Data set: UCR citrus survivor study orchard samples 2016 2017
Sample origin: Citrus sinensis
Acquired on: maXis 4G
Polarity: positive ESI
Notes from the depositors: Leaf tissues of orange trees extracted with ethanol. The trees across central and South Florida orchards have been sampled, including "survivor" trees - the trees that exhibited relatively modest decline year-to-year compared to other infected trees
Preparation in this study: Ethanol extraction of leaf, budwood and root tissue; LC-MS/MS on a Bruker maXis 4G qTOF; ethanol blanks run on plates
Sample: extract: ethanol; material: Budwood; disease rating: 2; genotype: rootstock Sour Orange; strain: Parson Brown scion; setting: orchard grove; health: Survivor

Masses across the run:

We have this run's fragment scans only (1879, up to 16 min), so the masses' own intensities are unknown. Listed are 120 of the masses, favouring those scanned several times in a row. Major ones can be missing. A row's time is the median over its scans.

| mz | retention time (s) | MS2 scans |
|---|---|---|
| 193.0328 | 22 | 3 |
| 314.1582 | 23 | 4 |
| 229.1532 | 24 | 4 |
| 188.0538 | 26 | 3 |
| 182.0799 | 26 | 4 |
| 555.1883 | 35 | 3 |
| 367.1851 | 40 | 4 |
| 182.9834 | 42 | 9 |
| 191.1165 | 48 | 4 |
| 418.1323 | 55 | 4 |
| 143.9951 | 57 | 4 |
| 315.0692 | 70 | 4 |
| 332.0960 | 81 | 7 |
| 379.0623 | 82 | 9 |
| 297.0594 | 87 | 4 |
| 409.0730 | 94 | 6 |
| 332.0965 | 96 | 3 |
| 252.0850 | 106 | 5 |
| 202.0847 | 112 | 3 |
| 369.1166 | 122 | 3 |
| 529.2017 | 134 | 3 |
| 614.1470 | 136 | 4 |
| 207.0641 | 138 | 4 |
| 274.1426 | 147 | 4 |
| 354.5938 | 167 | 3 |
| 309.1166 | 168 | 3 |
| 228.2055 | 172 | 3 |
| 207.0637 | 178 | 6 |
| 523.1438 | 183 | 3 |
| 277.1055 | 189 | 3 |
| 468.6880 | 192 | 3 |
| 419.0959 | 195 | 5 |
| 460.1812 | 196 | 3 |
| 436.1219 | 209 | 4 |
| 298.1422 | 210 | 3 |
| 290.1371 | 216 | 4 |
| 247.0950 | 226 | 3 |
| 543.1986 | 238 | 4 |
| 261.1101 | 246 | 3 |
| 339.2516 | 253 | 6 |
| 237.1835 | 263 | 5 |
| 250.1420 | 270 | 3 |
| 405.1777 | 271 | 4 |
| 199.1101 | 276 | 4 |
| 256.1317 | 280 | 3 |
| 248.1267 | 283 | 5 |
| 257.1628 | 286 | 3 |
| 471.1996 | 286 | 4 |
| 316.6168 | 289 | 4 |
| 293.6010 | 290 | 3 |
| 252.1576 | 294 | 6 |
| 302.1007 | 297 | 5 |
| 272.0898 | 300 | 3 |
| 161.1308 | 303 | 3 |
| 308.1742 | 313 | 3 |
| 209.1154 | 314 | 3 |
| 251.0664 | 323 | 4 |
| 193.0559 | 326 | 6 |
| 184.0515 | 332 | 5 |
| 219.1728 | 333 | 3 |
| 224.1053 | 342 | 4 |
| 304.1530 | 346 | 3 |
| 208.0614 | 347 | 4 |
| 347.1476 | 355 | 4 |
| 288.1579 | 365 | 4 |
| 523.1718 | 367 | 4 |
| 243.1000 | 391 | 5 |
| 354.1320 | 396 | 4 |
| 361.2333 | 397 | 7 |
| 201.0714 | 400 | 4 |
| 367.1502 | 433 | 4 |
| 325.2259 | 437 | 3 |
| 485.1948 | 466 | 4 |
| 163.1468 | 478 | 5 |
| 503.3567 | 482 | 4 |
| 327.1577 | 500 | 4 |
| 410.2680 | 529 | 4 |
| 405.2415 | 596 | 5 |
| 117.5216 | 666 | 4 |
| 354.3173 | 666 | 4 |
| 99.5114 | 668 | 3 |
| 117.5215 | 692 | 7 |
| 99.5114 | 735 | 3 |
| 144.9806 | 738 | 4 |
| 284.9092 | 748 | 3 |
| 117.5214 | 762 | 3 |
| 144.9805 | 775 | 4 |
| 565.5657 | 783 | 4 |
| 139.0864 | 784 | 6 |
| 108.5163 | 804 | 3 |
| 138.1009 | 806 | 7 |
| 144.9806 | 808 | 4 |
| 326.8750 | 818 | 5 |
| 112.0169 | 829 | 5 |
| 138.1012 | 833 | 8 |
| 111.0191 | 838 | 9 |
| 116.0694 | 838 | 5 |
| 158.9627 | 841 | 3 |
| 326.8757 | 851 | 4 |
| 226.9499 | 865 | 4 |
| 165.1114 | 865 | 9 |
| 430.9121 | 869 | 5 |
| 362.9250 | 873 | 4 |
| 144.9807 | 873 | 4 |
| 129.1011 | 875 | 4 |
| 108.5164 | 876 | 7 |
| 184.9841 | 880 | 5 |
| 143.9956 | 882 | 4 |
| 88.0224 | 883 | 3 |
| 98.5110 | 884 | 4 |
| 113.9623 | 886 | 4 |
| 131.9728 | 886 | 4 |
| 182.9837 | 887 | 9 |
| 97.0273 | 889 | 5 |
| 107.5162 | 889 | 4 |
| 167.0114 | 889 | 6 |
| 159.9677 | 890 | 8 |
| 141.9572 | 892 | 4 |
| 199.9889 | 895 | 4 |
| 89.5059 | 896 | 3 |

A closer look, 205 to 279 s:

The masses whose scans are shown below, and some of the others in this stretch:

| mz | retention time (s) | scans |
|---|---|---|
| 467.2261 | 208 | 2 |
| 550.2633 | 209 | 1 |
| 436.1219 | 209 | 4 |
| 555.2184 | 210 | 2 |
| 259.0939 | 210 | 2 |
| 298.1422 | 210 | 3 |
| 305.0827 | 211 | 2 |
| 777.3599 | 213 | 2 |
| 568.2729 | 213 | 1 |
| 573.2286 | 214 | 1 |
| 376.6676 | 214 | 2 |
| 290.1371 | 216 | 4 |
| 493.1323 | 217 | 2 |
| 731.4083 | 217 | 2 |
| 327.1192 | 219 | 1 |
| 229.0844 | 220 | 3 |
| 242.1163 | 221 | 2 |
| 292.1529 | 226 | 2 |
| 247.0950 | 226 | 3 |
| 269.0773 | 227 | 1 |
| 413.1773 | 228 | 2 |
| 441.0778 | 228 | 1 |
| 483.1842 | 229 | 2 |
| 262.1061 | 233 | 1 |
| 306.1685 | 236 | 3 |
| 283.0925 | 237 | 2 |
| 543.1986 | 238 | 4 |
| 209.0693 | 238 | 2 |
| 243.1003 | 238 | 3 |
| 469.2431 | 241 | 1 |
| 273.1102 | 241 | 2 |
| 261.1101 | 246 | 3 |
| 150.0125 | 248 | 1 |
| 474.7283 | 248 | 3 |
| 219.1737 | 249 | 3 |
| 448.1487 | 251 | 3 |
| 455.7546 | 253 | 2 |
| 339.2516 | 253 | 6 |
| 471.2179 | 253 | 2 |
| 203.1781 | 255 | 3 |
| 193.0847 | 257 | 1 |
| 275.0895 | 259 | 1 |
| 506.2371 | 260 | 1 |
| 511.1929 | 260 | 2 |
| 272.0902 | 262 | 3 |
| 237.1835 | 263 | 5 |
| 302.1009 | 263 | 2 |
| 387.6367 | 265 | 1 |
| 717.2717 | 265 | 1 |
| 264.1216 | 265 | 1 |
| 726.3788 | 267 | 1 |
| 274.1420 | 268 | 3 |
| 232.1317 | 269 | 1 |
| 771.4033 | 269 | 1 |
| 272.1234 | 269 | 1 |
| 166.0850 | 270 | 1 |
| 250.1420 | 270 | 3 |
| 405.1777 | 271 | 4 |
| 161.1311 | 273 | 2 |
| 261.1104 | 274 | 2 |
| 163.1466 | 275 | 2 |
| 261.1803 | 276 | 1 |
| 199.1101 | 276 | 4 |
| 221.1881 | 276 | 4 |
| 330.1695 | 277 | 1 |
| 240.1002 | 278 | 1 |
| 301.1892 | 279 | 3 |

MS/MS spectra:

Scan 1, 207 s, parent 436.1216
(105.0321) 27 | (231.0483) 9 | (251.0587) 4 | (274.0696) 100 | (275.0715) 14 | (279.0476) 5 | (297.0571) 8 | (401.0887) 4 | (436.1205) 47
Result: Ion C20H22NO10+, likely [M+H]+ of C20H21NO10; structure open. A better scan would help confirm this.
Assigned peaks:
  436.1205 C20H22NO10+ precursor
  297.0571 C13H13O8+
  279.0476 C13H11O7+
  274.0696 C14H12NO5+
  231.0483 C9H11O7+
  105.0321 C7H5O+

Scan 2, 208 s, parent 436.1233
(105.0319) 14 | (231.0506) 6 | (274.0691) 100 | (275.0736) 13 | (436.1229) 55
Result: Ion formula probably C20H22NO10+. A better scan would help confirm this.
Assigned peaks:
  436.1229 C20H22NO10+ precursor
  274.0691 C14H12NO5+
  105.0319 C7H5O+

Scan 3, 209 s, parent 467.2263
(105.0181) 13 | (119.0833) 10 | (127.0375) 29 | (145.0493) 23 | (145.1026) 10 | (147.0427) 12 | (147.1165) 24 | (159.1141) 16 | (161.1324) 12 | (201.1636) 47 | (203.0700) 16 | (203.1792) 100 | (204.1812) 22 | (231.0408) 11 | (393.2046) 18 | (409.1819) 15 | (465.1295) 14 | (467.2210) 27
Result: Ion formula probably C24H35O9+.
Assigned peaks:
  467.2210 C24H35O9+ precursor
  409.1819 C21H29O8+
  203.1792 C15H23+
  203.0700 C12H11O3+
  201.1636 C15H21+
  161.1324 C12H17+
  147.1165 C11H15+
  147.0427 C9H7O2+
  145.0493 C6H9O4+
  127.0375 C6H7O3+
  105.0181 C3H5O4+

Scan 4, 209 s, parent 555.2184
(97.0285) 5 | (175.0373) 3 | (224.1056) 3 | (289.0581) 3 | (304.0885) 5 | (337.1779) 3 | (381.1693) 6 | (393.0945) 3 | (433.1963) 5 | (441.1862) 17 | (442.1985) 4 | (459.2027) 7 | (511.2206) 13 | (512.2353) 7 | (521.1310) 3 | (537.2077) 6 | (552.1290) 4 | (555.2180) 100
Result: Ion formula probably C28H36NaO10+. A better scan would help confirm this.

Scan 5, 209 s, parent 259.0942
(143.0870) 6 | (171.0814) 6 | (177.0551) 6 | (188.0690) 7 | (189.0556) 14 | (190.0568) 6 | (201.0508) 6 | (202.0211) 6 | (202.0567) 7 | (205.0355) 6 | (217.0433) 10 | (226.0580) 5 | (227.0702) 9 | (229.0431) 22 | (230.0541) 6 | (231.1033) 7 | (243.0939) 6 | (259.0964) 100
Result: Ion formula probably C15H15O4+.

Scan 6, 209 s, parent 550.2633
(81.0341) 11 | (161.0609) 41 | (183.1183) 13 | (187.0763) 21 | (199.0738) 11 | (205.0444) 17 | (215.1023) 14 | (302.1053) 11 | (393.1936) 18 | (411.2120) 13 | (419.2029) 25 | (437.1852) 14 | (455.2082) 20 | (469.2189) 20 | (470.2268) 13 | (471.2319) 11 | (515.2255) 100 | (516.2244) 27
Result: Ion formula probably C28H40NO10+. A better scan would help confirm this.
Assigned peaks:
  515.2255 C28H35O9+
  471.2319 C27H35O7+
  470.2268 C27H34O7+•
  469.2189 C27H33O7+
  419.2029 C23H31O7+
  411.2120 C25H31O5+
  302.1053 C9H20NO10+
  199.0738 C13H11O2+

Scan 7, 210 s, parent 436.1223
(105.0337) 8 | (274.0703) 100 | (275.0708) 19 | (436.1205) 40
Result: Ion formula probably C20H22NO10+. A better scan would help confirm this.
Assigned peaks:
  436.1205 C20H22NO10+ precursor
  274.0703 C14H12NO5+
  105.0337 C7H5O+

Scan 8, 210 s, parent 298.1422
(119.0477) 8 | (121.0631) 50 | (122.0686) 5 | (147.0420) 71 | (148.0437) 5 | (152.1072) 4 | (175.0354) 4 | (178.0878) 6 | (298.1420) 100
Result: Ion formula probably C18H20NO3+. A better scan would help confirm this.
Assigned peaks:
  298.1420 C18H20NO3+ precursor
  147.0420 C9H7O2+
  121.0631 C8H9O+
  119.0477 C8H7O+

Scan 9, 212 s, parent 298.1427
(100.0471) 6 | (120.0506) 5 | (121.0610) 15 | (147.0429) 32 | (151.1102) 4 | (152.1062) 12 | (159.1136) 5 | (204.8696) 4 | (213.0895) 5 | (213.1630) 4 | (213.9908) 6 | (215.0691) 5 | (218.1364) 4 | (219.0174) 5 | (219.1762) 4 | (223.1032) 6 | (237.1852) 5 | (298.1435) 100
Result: Ion C18H20NO3+, likely [M+H]+ of C18H19NO3; structure open.

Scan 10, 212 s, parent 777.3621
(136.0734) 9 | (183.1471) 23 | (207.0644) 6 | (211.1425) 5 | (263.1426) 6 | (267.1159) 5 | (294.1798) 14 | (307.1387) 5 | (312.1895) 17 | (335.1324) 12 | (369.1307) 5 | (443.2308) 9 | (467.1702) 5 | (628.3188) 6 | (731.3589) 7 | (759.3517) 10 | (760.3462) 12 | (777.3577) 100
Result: Losses from the precursor: H2O to 759.3517, CH2O2 to 731.3589. No confident formula. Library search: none.

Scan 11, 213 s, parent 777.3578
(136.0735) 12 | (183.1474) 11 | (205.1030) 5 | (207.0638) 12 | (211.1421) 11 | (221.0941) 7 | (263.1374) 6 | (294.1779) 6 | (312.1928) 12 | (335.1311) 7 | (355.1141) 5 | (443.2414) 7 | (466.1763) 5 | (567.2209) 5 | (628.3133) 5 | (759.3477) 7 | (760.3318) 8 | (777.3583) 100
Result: Losses from the precursor: NH3 to 760.3318, H2O to 759.3477. No confident formula. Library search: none.

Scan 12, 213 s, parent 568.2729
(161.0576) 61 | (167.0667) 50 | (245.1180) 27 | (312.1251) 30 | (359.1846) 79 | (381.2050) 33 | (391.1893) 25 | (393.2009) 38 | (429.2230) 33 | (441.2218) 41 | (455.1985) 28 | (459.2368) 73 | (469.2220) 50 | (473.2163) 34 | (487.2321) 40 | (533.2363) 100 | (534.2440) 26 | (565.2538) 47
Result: Losses from the precursor: H2O + NH3 to 533.2363. No confident formula. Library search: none.

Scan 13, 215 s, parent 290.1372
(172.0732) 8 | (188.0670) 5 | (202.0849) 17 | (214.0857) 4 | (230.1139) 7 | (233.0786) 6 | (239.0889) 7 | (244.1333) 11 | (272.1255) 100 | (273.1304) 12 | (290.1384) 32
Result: Ion C16H20NO4+, likely [M+H]+ of C16H19NO4; structure open. A better scan would help confirm this.
Assigned peaks:
  290.1384 C16H20NO4+ precursor
  272.1255 C16H18NO3+
  233.0786 C13H13O4+
  214.0857 C13H12NO2+
  202.0849 C12H12NO2+

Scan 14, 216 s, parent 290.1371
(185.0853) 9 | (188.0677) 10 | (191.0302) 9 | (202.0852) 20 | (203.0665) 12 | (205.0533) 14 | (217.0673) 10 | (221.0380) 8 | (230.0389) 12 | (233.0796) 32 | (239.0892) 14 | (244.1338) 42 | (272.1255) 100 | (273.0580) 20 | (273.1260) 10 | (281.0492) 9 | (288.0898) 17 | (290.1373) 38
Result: Ion C16H20NO4+, likely [M+H]+ of C16H19NO4; structure open.
Assigned peaks:
  290.1373 C16H20NO4+ precursor
  272.1255 C16H18NO3+
  233.0796 C13H13O4+
  202.0852 C12H12NO2+

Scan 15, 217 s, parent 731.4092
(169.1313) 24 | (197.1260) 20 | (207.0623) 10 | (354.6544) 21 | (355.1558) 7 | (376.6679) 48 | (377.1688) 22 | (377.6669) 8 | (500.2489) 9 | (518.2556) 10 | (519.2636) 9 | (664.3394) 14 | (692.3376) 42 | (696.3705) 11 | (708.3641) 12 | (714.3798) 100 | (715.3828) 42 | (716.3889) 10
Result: Ion C35H55N8O9+, likely [M+NH4]+ of C35H51N7O9; structure open.
Candidates for C35H51N7O9 [M+NH4]+, with the chance of each:
  CC(C)C1NC(=O)C2CCCN2C(=O)C(C(C)C)NC(=O)C2CCCN2C(=O)C(C(C)O)NC(=O)CNC(=O)C(Cc2ccc(O)cc2)NC1=O (in silico) 0.10
  not listed 0.90
Assigned peaks:
  714.3798 C35H52N7O9+
  696.3705 C35H50N7O8+
  664.3394 C34H46N7O7+
  500.2489 C25H34N5O6+
  355.1558 C10H23N6O8+

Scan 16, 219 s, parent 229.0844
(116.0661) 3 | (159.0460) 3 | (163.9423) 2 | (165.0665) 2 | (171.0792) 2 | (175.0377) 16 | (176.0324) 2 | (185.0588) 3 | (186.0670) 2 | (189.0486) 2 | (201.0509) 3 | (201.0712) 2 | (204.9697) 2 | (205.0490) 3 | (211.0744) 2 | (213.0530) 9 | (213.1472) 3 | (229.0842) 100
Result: The ion is C14H13O3+.

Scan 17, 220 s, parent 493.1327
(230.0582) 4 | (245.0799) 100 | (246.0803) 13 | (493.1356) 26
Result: Ion formula probably C23H25O12+.
Assigned peaks:
  493.1356 C23H25O12+ precursor
  245.0799 C14H13O4+

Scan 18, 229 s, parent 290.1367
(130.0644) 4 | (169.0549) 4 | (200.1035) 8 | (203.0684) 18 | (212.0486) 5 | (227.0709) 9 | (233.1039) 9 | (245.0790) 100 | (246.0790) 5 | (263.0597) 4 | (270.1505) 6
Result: The ion is C16H20NO4+.
Assigned peaks:
  245.0790 C14H13O4+
  203.0684 C12H11O3+
  130.0644 C9H8N+

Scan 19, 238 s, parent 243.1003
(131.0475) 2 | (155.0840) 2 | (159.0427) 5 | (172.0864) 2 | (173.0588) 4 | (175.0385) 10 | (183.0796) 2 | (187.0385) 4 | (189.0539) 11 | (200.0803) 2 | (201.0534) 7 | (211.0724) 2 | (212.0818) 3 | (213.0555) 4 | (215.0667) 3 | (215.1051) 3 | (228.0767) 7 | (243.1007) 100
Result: The ion is C15H15O3+.
Assigned peaks:
  243.1007 C15H15O3+ precursor
  228.0767 C14H12O3+•
  215.1051 C14H15O2+
  212.0818 C14H12O2+•
  201.0534 C12H9O3+
  189.0539 C11H9O3+
  187.0385 C11H7O3+
  183.0796 C13H11O+
  175.0385 C10H7O3+
  173.0588 C11H9O2+
  172.0864 C12H12O+•
  159.0427 C10H7O2+
  155.0840 C12H11+
  131.0475 C9H7O+

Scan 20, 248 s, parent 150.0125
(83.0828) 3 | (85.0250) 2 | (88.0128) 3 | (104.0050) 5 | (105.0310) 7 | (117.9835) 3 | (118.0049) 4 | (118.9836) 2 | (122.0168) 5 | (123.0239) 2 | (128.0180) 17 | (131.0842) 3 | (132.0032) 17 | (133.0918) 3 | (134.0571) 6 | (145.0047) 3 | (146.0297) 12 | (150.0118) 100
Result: Losses from the precursor: H2O to 132.0032, CO to 122.0168. No confident formula. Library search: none.

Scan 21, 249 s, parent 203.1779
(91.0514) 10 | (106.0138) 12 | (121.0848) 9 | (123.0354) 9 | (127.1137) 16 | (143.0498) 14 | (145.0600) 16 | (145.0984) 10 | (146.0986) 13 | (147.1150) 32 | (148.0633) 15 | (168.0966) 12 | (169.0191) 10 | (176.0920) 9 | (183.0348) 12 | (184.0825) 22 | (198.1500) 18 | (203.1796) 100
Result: Ion formula probably C15H23+. Some main peaks are unassigned, so the spectrum may be mixed.

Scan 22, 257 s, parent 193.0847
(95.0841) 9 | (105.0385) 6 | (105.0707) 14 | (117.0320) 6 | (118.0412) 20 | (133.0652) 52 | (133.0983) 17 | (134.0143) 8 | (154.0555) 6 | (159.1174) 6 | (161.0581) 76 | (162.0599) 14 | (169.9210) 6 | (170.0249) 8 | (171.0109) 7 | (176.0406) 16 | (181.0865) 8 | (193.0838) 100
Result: Ion C11H13O3+, likely [M+H]+ of C11H12O3; structure open.

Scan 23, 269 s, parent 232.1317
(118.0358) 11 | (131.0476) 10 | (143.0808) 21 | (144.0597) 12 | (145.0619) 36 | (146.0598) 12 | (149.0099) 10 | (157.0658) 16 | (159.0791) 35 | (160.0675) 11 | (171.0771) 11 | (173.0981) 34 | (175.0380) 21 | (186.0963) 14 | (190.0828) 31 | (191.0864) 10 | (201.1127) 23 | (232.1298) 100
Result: No confident formula. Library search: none.

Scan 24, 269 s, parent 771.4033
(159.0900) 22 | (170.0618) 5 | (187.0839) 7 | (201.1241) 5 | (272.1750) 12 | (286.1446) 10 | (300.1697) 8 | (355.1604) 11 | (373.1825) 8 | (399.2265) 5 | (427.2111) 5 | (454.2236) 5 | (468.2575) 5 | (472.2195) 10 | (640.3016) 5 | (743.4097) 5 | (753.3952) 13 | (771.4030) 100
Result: Losses from the precursor: H2O to 753.3952, CO to 743.4097. By mass alone: 159.0900 C10H11N2+. Possible markers: 159.0900 (tryptophan immonium). No confident formula. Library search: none.

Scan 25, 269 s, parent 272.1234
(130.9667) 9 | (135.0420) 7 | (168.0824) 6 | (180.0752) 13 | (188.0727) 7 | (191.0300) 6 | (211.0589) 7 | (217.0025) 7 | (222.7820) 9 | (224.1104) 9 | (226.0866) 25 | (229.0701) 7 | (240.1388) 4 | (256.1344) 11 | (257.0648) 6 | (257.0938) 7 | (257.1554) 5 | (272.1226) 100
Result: Ion formula probably C14H19NNaO3+. This ion alone may not settle the call.

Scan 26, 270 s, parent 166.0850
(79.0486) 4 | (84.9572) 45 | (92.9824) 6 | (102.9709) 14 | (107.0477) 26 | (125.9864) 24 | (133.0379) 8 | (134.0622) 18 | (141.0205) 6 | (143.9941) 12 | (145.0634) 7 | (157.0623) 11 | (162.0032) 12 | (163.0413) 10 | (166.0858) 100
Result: The ion is C9H12NO2+.

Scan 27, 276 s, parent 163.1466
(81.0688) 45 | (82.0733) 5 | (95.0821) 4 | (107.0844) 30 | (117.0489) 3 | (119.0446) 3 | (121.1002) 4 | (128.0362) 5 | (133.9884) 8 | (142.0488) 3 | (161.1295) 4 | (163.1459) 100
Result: The ion is C12H19+. A better scan would help confirm this.
Assigned peaks:
  163.1459 C12H19+ precursor
  121.1002 C9H13+
  107.0844 C8H11+
  81.0688 C6H9+

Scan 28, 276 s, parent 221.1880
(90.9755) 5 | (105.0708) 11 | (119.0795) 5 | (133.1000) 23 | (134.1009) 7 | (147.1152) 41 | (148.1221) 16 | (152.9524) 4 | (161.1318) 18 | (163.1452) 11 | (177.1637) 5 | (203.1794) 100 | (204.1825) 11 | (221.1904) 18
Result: The ion is C15H25O+.
Candidates for C15H24O [M+H]+, with the chance of each:
  b-Caryophyllene oxide, C=C1CCC2OC2(C)CCC2C1CC2(C)C 0.10
  Nootkatol, C=C(C)C1CCC2=CC(O)CC(C)C2(C)C1 0.06
  Cyperol, C=C(C)C1CCC2(C)CCC(O)C(C)=C2C1 0.03
  not listed 0.81
Assigned peaks:
  221.1904 C15H25O+ precursor
  203.1794 C15H23+
  177.1637 C13H21+
  161.1318 C12H17+
  147.1152 C11H15+
  133.1000 C10H13+

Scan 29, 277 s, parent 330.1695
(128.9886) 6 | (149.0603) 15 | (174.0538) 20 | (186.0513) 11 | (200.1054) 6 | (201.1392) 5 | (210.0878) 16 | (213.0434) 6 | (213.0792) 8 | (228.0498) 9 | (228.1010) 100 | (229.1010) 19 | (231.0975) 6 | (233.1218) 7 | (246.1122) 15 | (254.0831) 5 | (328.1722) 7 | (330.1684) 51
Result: Ion formula probably C19H24NO4+. A better scan would help confirm this.
Assigned peaks:
  330.1684 C19H24NO4+ precursor
  246.1122 C14H16NO3+
  229.1010 C18H13+
  228.1010 C14H14NO2+
  210.0878 C11H14O4+•
  200.1054 C13H14NO+
  174.0538 C10H8NO2+

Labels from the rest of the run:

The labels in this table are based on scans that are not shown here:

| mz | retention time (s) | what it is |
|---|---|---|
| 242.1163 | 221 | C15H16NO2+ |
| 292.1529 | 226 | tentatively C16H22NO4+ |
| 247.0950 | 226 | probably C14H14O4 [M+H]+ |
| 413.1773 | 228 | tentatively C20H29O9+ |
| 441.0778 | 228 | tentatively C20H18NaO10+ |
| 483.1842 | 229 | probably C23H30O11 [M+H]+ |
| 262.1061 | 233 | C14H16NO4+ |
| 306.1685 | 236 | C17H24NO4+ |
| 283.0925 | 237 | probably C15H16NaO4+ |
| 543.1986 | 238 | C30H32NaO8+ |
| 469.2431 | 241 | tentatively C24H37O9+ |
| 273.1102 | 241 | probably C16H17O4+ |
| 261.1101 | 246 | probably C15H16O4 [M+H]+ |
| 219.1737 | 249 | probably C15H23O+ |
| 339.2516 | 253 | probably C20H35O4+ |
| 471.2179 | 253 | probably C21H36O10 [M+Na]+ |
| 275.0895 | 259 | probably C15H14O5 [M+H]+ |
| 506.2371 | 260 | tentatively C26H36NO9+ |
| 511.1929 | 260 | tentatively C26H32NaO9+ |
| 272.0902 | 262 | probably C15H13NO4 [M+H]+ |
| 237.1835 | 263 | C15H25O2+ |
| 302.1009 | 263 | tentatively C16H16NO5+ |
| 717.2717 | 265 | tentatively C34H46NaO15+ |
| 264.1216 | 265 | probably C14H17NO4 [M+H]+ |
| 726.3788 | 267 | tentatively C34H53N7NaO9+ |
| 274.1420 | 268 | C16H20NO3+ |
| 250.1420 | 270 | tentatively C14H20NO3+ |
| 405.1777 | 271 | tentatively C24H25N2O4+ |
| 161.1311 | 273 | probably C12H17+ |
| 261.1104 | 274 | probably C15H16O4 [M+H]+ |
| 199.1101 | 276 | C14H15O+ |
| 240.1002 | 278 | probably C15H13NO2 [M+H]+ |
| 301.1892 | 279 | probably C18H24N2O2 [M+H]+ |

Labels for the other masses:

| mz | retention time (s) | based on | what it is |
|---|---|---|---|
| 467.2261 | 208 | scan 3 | tentatively C24H35O9+ |
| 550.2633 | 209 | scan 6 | tentatively C28H40NO10+ |
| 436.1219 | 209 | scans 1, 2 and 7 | probably C20H21NO10 [M+H]+ |
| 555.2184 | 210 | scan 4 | tentatively C28H36NaO10+ |
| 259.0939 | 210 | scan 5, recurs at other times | tentatively C15H15O4+ (perhaps background, or a peak's tail) |
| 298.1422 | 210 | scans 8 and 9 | probably C18H19NO3 [M+H]+ |
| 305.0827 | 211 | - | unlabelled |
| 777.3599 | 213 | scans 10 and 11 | unlabelled |
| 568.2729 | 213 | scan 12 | unlabelled |
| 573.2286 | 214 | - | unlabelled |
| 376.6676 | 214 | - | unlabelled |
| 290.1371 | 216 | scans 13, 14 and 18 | probably C16H19NO4 [M+H]+ |
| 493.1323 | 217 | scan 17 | tentatively C23H25O12+ |
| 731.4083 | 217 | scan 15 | probably C35H51N7O9 [M+NH4]+ |
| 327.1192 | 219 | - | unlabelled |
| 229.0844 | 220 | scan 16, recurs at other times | probably C14H13O3+ (perhaps background, or a peak's tail) |
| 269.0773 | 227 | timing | probably [M+Na]+ of the molecule that gives 247.0950 (C14H14O4) |
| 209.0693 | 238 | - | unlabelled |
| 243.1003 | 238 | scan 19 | C15H15O3+ |
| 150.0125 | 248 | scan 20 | unlabelled |
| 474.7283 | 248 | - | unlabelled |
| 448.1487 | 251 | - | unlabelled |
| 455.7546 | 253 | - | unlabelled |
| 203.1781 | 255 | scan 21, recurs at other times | tentatively C15H23+ (the spectrum may be mixed) (perhaps background, or a peak's tail) |
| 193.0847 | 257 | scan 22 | probably C11H12O3 [M+H]+ |
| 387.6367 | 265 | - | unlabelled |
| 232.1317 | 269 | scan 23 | unlabelled |
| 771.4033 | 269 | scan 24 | unlabelled |
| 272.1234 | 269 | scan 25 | tentatively C14H19NNaO3+ |
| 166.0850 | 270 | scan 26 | probably C9H12NO2+ |
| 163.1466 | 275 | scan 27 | probably C12H19+ |
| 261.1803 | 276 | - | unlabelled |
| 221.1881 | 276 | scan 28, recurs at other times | C15H25O+ (perhaps background, or a peak's tail) |
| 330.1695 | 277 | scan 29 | tentatively C19H24NO4+ |

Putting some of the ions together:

- At 226 s, 2 masses probably come from one molecule, C14H14O4: 247.0950 [M+H]+ and 269.0773 [M+Na]+.